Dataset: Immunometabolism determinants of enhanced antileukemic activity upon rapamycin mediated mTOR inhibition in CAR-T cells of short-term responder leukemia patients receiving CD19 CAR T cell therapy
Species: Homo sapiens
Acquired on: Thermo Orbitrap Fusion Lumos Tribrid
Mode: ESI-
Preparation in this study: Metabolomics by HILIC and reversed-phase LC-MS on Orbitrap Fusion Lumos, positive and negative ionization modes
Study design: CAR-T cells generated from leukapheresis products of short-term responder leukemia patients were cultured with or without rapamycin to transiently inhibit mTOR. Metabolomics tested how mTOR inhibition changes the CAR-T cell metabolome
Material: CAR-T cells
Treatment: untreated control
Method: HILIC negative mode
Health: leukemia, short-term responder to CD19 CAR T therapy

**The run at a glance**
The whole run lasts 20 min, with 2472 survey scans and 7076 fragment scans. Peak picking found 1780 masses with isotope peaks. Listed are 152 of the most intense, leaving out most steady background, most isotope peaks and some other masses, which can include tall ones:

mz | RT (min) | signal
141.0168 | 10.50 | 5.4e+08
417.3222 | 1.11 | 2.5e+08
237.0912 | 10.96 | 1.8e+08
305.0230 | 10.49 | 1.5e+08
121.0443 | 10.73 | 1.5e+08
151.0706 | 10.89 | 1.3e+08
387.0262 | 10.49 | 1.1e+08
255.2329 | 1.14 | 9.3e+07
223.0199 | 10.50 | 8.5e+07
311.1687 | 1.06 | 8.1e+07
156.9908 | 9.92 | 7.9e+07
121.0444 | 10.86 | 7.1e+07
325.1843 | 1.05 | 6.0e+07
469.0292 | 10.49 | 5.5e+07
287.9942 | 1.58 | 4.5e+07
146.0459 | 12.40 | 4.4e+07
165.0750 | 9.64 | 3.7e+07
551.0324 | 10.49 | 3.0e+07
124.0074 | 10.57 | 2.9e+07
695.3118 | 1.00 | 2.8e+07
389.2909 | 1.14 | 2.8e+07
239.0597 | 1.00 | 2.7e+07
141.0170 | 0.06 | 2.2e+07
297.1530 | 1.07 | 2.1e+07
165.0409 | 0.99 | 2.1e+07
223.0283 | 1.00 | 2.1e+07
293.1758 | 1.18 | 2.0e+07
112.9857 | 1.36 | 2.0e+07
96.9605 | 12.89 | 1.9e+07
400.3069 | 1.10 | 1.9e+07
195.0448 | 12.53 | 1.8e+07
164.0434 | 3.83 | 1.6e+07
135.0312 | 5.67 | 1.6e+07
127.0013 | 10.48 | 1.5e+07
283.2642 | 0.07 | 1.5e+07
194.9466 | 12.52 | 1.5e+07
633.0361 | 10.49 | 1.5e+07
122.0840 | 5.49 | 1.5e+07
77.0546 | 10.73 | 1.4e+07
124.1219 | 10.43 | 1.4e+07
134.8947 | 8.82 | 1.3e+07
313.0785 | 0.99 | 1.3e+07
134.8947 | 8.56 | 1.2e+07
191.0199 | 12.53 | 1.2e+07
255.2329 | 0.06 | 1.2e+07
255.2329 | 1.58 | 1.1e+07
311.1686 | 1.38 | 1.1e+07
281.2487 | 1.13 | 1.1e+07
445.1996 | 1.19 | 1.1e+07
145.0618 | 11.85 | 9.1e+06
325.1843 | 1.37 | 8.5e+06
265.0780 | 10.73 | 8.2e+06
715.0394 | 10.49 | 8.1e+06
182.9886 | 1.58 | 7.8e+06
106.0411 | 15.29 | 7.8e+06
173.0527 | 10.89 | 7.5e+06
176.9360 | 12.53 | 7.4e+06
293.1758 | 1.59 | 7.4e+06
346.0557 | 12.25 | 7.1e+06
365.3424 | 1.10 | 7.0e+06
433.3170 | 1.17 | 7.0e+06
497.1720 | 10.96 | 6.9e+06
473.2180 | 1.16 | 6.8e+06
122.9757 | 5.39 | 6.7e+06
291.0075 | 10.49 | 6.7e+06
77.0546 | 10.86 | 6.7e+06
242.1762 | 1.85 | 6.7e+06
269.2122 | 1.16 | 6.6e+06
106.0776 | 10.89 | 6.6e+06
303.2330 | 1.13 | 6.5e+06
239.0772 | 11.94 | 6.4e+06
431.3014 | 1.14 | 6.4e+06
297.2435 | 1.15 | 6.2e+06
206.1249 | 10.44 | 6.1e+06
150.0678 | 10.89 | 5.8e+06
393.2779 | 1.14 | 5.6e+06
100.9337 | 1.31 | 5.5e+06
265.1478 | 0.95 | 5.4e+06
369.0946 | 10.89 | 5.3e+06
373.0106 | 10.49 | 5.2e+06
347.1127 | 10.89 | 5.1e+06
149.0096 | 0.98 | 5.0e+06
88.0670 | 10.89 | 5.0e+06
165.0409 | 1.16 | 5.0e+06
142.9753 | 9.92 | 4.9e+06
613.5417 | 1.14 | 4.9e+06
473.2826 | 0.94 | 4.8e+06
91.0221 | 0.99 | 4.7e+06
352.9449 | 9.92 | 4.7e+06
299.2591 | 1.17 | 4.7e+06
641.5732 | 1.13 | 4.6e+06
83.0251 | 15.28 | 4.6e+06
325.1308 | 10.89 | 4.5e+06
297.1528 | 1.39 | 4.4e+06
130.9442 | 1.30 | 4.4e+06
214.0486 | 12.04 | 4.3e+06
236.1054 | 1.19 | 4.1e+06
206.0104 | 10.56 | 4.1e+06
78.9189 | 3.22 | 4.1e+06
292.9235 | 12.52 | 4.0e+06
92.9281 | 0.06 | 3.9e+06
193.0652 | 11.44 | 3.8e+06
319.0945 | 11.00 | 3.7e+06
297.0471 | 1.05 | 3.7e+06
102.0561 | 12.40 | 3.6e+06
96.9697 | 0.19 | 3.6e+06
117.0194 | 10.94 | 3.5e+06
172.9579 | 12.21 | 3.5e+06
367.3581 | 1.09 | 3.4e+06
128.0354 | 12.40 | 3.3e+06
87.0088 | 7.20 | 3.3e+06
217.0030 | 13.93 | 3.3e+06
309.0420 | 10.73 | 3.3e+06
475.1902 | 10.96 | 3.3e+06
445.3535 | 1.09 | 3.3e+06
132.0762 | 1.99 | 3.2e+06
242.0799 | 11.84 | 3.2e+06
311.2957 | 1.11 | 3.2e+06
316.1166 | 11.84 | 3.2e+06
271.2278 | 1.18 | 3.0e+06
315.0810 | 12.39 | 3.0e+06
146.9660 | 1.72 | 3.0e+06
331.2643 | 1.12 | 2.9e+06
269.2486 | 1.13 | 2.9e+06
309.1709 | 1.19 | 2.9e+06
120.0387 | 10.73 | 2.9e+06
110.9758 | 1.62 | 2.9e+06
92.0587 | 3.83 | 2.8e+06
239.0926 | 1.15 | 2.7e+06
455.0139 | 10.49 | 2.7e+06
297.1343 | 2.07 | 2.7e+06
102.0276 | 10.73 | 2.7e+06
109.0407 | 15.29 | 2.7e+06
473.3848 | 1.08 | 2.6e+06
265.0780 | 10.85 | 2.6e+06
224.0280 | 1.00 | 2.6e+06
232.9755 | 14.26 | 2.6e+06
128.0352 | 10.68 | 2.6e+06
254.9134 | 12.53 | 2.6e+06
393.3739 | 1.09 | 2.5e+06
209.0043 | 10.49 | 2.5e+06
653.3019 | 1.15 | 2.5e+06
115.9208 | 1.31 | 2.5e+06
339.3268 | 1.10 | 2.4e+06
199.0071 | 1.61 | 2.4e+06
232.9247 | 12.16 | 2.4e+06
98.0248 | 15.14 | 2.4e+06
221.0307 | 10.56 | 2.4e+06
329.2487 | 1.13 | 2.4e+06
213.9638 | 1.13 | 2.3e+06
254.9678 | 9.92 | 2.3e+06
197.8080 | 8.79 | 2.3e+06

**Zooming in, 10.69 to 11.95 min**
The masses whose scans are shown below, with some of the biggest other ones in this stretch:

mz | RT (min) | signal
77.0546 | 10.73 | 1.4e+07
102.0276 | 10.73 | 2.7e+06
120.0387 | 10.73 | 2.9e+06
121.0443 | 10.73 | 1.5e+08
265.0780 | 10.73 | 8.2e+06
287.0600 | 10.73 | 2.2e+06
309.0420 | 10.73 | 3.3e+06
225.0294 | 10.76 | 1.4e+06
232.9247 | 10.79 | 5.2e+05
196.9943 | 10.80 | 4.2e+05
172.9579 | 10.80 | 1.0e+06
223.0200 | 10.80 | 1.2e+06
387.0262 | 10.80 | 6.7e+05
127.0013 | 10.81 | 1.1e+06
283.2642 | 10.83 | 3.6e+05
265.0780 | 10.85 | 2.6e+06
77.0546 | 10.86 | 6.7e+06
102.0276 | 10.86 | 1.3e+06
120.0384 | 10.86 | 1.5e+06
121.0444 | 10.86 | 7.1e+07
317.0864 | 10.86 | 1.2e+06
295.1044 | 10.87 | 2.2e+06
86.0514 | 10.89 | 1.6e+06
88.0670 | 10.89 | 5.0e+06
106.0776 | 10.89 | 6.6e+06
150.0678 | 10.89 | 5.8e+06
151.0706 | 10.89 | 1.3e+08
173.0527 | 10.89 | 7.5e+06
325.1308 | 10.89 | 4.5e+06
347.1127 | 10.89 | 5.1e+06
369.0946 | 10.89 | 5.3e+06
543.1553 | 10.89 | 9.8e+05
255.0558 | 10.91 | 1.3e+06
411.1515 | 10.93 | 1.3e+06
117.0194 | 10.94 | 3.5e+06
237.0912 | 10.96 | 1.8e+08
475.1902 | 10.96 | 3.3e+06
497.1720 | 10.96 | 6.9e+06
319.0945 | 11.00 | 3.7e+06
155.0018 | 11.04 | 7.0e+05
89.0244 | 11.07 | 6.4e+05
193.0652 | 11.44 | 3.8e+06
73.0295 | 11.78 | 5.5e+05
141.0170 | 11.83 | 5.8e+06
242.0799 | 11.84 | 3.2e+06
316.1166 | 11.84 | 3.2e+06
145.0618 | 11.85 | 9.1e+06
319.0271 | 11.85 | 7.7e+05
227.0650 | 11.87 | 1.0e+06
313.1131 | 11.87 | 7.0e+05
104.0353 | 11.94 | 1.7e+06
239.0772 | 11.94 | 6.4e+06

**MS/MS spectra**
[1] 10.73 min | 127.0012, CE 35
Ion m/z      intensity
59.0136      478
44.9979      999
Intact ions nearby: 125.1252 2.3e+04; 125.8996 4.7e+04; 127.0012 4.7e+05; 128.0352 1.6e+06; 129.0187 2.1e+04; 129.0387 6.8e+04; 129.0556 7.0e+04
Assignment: Likely salt cluster ion: C3H4O4Na-.

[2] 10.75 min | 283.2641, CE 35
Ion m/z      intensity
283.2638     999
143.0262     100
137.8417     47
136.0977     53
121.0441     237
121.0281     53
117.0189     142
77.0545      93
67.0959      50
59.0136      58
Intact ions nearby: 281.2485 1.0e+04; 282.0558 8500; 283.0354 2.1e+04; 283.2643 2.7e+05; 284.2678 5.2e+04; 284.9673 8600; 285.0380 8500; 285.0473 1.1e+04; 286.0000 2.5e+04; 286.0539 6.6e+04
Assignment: Ion formula C18H35O2-; adduct and structure open. This scan alone may not settle the call.

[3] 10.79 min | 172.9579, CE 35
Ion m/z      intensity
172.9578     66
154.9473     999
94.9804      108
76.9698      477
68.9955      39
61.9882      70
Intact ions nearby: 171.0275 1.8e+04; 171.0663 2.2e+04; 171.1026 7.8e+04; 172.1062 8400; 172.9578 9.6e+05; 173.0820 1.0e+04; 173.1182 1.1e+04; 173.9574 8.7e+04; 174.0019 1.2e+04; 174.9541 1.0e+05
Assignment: Reads as inorganic or metal-containing ion.

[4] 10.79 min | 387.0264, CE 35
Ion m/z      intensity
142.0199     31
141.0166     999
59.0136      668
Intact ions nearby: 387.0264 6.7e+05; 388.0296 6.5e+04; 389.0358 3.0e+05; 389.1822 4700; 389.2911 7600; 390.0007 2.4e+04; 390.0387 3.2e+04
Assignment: Likely salt cluster ion: C10H15O10Na4-.

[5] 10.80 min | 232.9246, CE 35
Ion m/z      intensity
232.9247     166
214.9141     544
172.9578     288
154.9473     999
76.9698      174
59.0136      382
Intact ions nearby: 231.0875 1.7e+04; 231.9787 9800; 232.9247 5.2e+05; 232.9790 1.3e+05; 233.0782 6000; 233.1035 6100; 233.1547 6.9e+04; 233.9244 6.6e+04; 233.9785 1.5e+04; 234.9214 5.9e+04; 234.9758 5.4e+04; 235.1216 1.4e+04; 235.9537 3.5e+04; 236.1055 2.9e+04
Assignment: Reads as inorganic or metal-containing ion.

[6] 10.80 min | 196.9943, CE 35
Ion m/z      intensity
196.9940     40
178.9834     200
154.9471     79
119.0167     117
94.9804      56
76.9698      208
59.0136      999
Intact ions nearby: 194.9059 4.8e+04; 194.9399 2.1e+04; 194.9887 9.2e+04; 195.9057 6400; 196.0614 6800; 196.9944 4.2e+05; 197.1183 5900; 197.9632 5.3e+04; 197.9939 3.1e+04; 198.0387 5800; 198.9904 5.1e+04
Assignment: Mass differences fit H2O to 178.9834. Ranked ion formulas (unconfirmed): C5H9O4S2- 0.67. The first would be C5H10O4S2 as [M-H]-. Assuming C5H9O4S2-: fragment formulas: 178.9834 C5H7O3S2-, 154.9471 C2H3O4S2-, 119.0167 C4H7O2S-, 94.9804 CH3O3S-, 76.9698 CHO2S-, 59.0136 C2H3O2-.

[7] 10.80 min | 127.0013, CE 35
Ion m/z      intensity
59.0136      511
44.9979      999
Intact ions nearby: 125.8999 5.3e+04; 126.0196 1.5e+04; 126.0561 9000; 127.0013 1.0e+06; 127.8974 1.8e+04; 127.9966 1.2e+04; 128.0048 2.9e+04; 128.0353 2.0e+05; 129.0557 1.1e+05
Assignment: Likely salt cluster ion: C3H4O4Na-.

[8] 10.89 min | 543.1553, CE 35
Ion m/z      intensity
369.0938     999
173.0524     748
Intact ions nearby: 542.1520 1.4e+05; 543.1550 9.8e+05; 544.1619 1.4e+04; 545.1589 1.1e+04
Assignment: Ranked ion formulas (unconfirmed): C31H25F2N2O3S- 0.35.

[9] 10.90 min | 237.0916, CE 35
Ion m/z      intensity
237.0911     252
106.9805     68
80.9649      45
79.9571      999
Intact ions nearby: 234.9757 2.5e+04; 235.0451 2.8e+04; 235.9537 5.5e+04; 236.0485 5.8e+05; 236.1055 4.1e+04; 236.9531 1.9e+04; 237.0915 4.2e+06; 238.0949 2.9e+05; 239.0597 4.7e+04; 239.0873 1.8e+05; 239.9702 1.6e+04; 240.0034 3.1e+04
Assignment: 4-(2-Hydroxyethyl)-1-piperazineethanesulfonic acid, O=S(=O)(O)CCN1CCN(CCO)CC1; C8H18N2O4S, [M-H]-. No standard was run. Class: Diazinanes.
Assigned peaks:
237.0911 precursor
106.9805 C2H3O3S-
80.9649 HO3S-
Candidates for C8H18N2O4S [M-H]-, with the chance of each:
94% 4-(2-Hydroxyethyl)-1-piperazineethanesulfonic acid, O=S(=O)(O)CCN1CCN(CCO)CC1
6% none of these

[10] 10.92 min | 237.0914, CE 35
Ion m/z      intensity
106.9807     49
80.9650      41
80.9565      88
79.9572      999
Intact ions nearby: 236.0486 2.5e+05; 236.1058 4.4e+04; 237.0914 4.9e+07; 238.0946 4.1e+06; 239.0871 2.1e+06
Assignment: 4-(2-Hydroxyethyl)-1-piperazineethanesulfonic acid, O=S(=O)(O)CCN1CCN(CCO)CC1; C8H18N2O4S, [M-H]-. No standard was run. Class: Diazinanes.
Assigned peaks:
106.9807 C2H3O3S-
80.9650 HO3S-
Candidates for C8H18N2O4S [M-H]-, with the chance of each:
94% 4-(2-Hydroxyethyl)-1-piperazineethanesulfonic acid, O=S(=O)(O)CCN1CCN(CCO)CC1
6% none of these

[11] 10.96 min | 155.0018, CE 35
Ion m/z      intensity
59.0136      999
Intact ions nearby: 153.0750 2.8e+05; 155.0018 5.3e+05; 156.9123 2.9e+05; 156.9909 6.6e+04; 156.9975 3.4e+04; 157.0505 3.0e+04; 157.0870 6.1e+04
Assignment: Tentative composition C3H7O5S-. This spectrum alone may not be enough to confirm it.
Assigned peaks:
59.0136 C2H3O2-
Candidates for C3H8O5S [M-H]-, with the chance of each:
45% LLQ, O=S(=O)(O)CC(O)CO
3% 2,2-dihydroxypropane-1-sulfonic acid, CC(O)(O)CS(=O)(=O)O
52% none of these

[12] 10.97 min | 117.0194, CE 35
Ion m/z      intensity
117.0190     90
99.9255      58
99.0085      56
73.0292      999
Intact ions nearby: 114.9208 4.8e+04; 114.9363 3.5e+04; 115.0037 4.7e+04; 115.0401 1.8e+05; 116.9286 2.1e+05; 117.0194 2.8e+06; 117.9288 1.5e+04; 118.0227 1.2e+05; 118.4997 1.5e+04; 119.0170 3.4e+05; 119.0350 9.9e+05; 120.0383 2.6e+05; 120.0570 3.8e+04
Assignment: Ion formula C4H5O4-; adduct and structure open.
Assigned peaks:
117.0190 precursor
99.0085 C4H3O3-
73.0292 C3H5O2-

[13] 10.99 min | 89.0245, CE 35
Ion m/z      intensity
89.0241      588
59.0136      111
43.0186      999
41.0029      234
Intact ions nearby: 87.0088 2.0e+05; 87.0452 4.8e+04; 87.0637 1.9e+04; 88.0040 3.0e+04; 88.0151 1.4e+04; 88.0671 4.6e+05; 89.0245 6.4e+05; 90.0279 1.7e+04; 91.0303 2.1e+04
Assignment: Ion formula C3H5O3-; adduct and structure open.
Assigned peaks:
89.0241 precursor
59.0136 C2H3O2-
43.0186 C2H3O-
41.0029 C2HO-

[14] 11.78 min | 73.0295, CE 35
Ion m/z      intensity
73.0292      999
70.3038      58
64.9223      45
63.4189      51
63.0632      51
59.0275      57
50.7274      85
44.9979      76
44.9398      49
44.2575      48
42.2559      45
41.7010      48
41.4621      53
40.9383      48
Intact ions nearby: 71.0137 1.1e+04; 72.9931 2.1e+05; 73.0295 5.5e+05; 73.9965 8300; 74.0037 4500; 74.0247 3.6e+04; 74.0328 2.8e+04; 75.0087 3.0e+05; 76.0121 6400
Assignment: Ion formula C3H5O2-; adduct and structure open.

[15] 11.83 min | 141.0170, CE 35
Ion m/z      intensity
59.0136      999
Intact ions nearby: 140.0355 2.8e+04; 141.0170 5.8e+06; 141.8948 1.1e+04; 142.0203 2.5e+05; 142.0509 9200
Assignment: Likely salt cluster ion: C4H6O4Na-. This scan alone may not settle the call.

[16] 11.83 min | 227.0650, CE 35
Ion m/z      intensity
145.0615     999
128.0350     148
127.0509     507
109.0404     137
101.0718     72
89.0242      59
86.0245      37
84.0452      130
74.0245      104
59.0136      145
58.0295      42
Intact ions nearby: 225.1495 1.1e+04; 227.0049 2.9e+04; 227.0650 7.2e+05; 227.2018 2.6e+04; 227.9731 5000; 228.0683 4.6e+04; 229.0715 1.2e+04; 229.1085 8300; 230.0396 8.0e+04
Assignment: By mass alone: 145.0615 C5H9N2O3-, 128.0350 C5H6NO3-, 127.0509 C5H7N2O2-, 101.0718 C4H9N2O-, 89.0242 C3H5O3-, 84.0452 C4H6NO-, 74.0245 C2H4NO2-, 59.0136 C2H3O2-.

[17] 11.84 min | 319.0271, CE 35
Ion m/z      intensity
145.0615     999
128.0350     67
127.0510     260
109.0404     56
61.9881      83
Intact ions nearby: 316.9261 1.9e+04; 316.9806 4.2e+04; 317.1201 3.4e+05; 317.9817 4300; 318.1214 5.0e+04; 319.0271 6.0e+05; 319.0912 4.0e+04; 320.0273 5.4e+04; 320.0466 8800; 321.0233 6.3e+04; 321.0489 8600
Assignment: Ranked ion formulas (unconfirmed): C9H12N4O5PS- 0.53. The first would be C9H13N4O5PS as [M-H]-. Assuming C9H12N4O5PS-: fragment formulas: 127.0510 C5H7N2O2-, 109.0404 C5H5N2O-.

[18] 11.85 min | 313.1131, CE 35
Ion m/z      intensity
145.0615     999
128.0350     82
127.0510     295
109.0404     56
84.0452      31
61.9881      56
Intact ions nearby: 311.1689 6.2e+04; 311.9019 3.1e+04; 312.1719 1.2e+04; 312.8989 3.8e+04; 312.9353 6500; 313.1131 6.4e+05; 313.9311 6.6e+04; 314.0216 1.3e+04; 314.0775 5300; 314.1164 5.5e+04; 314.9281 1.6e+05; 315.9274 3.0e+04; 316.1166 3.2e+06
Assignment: Tentative composition C12H17N4O6-.
Assigned peaks:
145.0615 C5H9N2O3-
128.0350 C5H6NO3-
127.0510 C5H7N2O2-
109.0404 C5H5N2O-

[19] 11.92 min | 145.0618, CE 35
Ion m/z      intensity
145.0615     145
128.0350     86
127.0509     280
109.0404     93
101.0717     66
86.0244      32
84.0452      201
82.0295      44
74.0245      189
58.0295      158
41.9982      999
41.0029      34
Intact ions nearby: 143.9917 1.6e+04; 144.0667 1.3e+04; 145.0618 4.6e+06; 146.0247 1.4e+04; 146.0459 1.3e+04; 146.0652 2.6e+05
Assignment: Putatively Glutamine (C5H10N2O3, [M-H]-): N=C(O)CCC(N)C(=O)O Isomers are not excluded.
Assigned peaks:
145.0615 precursor
128.0350 C5H6NO3-
127.0509 C5H7N2O2-
109.0404 C5H5N2O-
101.0717 C4H9N2O-
86.0244 C3H4NO2-
84.0452 C4H6NO-
82.0295 C4H4NO-
74.0245 C2H4NO2- glycinate
58.0295 C2H4NO-
41.9982 CNO-

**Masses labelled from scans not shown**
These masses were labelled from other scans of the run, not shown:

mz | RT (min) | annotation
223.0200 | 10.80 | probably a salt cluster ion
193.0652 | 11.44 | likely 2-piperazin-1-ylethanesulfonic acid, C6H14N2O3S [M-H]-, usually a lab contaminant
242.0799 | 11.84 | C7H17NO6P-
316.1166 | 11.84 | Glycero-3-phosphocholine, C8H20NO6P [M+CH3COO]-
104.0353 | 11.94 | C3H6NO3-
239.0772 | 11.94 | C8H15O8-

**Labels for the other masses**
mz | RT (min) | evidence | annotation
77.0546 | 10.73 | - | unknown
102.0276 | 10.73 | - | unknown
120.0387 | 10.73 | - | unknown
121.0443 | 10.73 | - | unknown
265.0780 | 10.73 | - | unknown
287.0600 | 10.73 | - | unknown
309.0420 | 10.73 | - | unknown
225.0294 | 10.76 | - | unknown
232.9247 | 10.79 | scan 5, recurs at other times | probably an inorganic or metal-containing ion (perhaps background, or a peak's tail)
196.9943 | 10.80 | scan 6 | unknown
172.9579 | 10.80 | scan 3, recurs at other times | probably an inorganic or metal-containing ion (perhaps background, or a peak's tail)
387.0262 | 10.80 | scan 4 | probably a salt cluster ion
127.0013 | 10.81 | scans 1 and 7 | probably a salt cluster ion
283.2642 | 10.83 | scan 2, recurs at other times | probably C18H35O2- (perhaps background, or a peak's tail)
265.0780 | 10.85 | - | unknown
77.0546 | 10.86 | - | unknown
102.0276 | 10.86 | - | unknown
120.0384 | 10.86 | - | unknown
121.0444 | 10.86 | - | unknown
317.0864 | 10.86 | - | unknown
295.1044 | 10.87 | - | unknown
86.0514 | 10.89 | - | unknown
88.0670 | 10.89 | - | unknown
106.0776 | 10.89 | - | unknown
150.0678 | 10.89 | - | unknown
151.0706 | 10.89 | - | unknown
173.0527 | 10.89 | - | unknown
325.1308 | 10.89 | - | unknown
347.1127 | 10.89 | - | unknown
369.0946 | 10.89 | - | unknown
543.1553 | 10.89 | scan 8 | unknown
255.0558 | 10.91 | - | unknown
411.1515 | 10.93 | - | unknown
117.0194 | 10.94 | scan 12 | C4H5O4-
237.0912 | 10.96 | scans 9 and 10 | 4-(2-Hydroxyethyl)-1-piperazineethanesulfonic acid, C8H18N2O4S [M-H]-, usually a lab contaminant
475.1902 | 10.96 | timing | probably [2M-H]- of the molecule that gives 237.0912 (C8H18N2O4S), usually a lab contaminant
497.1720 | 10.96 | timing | probably [2M+Na-2H]- of the molecule that gives 237.0912 (C8H18N2O4S), usually a lab contaminant
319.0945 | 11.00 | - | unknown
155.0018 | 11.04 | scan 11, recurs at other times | tentatively C3H7O5S- (perhaps background, or a peak's tail)
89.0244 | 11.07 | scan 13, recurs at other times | C3H5O3- (perhaps background, or a peak's tail)
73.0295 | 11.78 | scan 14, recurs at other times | probably C3H5O2- (perhaps background, or a peak's tail)
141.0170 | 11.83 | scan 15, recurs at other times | probably a salt cluster ion (perhaps background, or a peak's tail)
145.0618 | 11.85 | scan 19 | putatively Glutamine, C5H10N2O3 [M-H]-
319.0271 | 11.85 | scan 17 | unknown
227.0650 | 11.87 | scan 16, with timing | probably [M-H+CH3COONa]- of the molecule that gives 145.0618 (putatively Glutamine)
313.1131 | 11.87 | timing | probably [2M+Na-2H]- of the molecule that gives 145.0618 (putatively Glutamine)

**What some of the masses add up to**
- At 10.96 min, 3 masses probably come from one molecule, 4-(2-Hydroxyethyl)-1-piperazineethanesulfonic acid (C8H18N2O4S), usually a lab contaminant: 237.0912 [M-H]-, 475.1902 [2M-H]- and 497.1720 [2M+Na-2H]-.
- At 11.85 min, 3 masses probably come from one molecule, putatively Glutamine (C5H10N2O3): 145.0618 [M-H]-, 227.0650 [M-H+CH3COONa]- and 313.1131 [2M+Na-2H]-.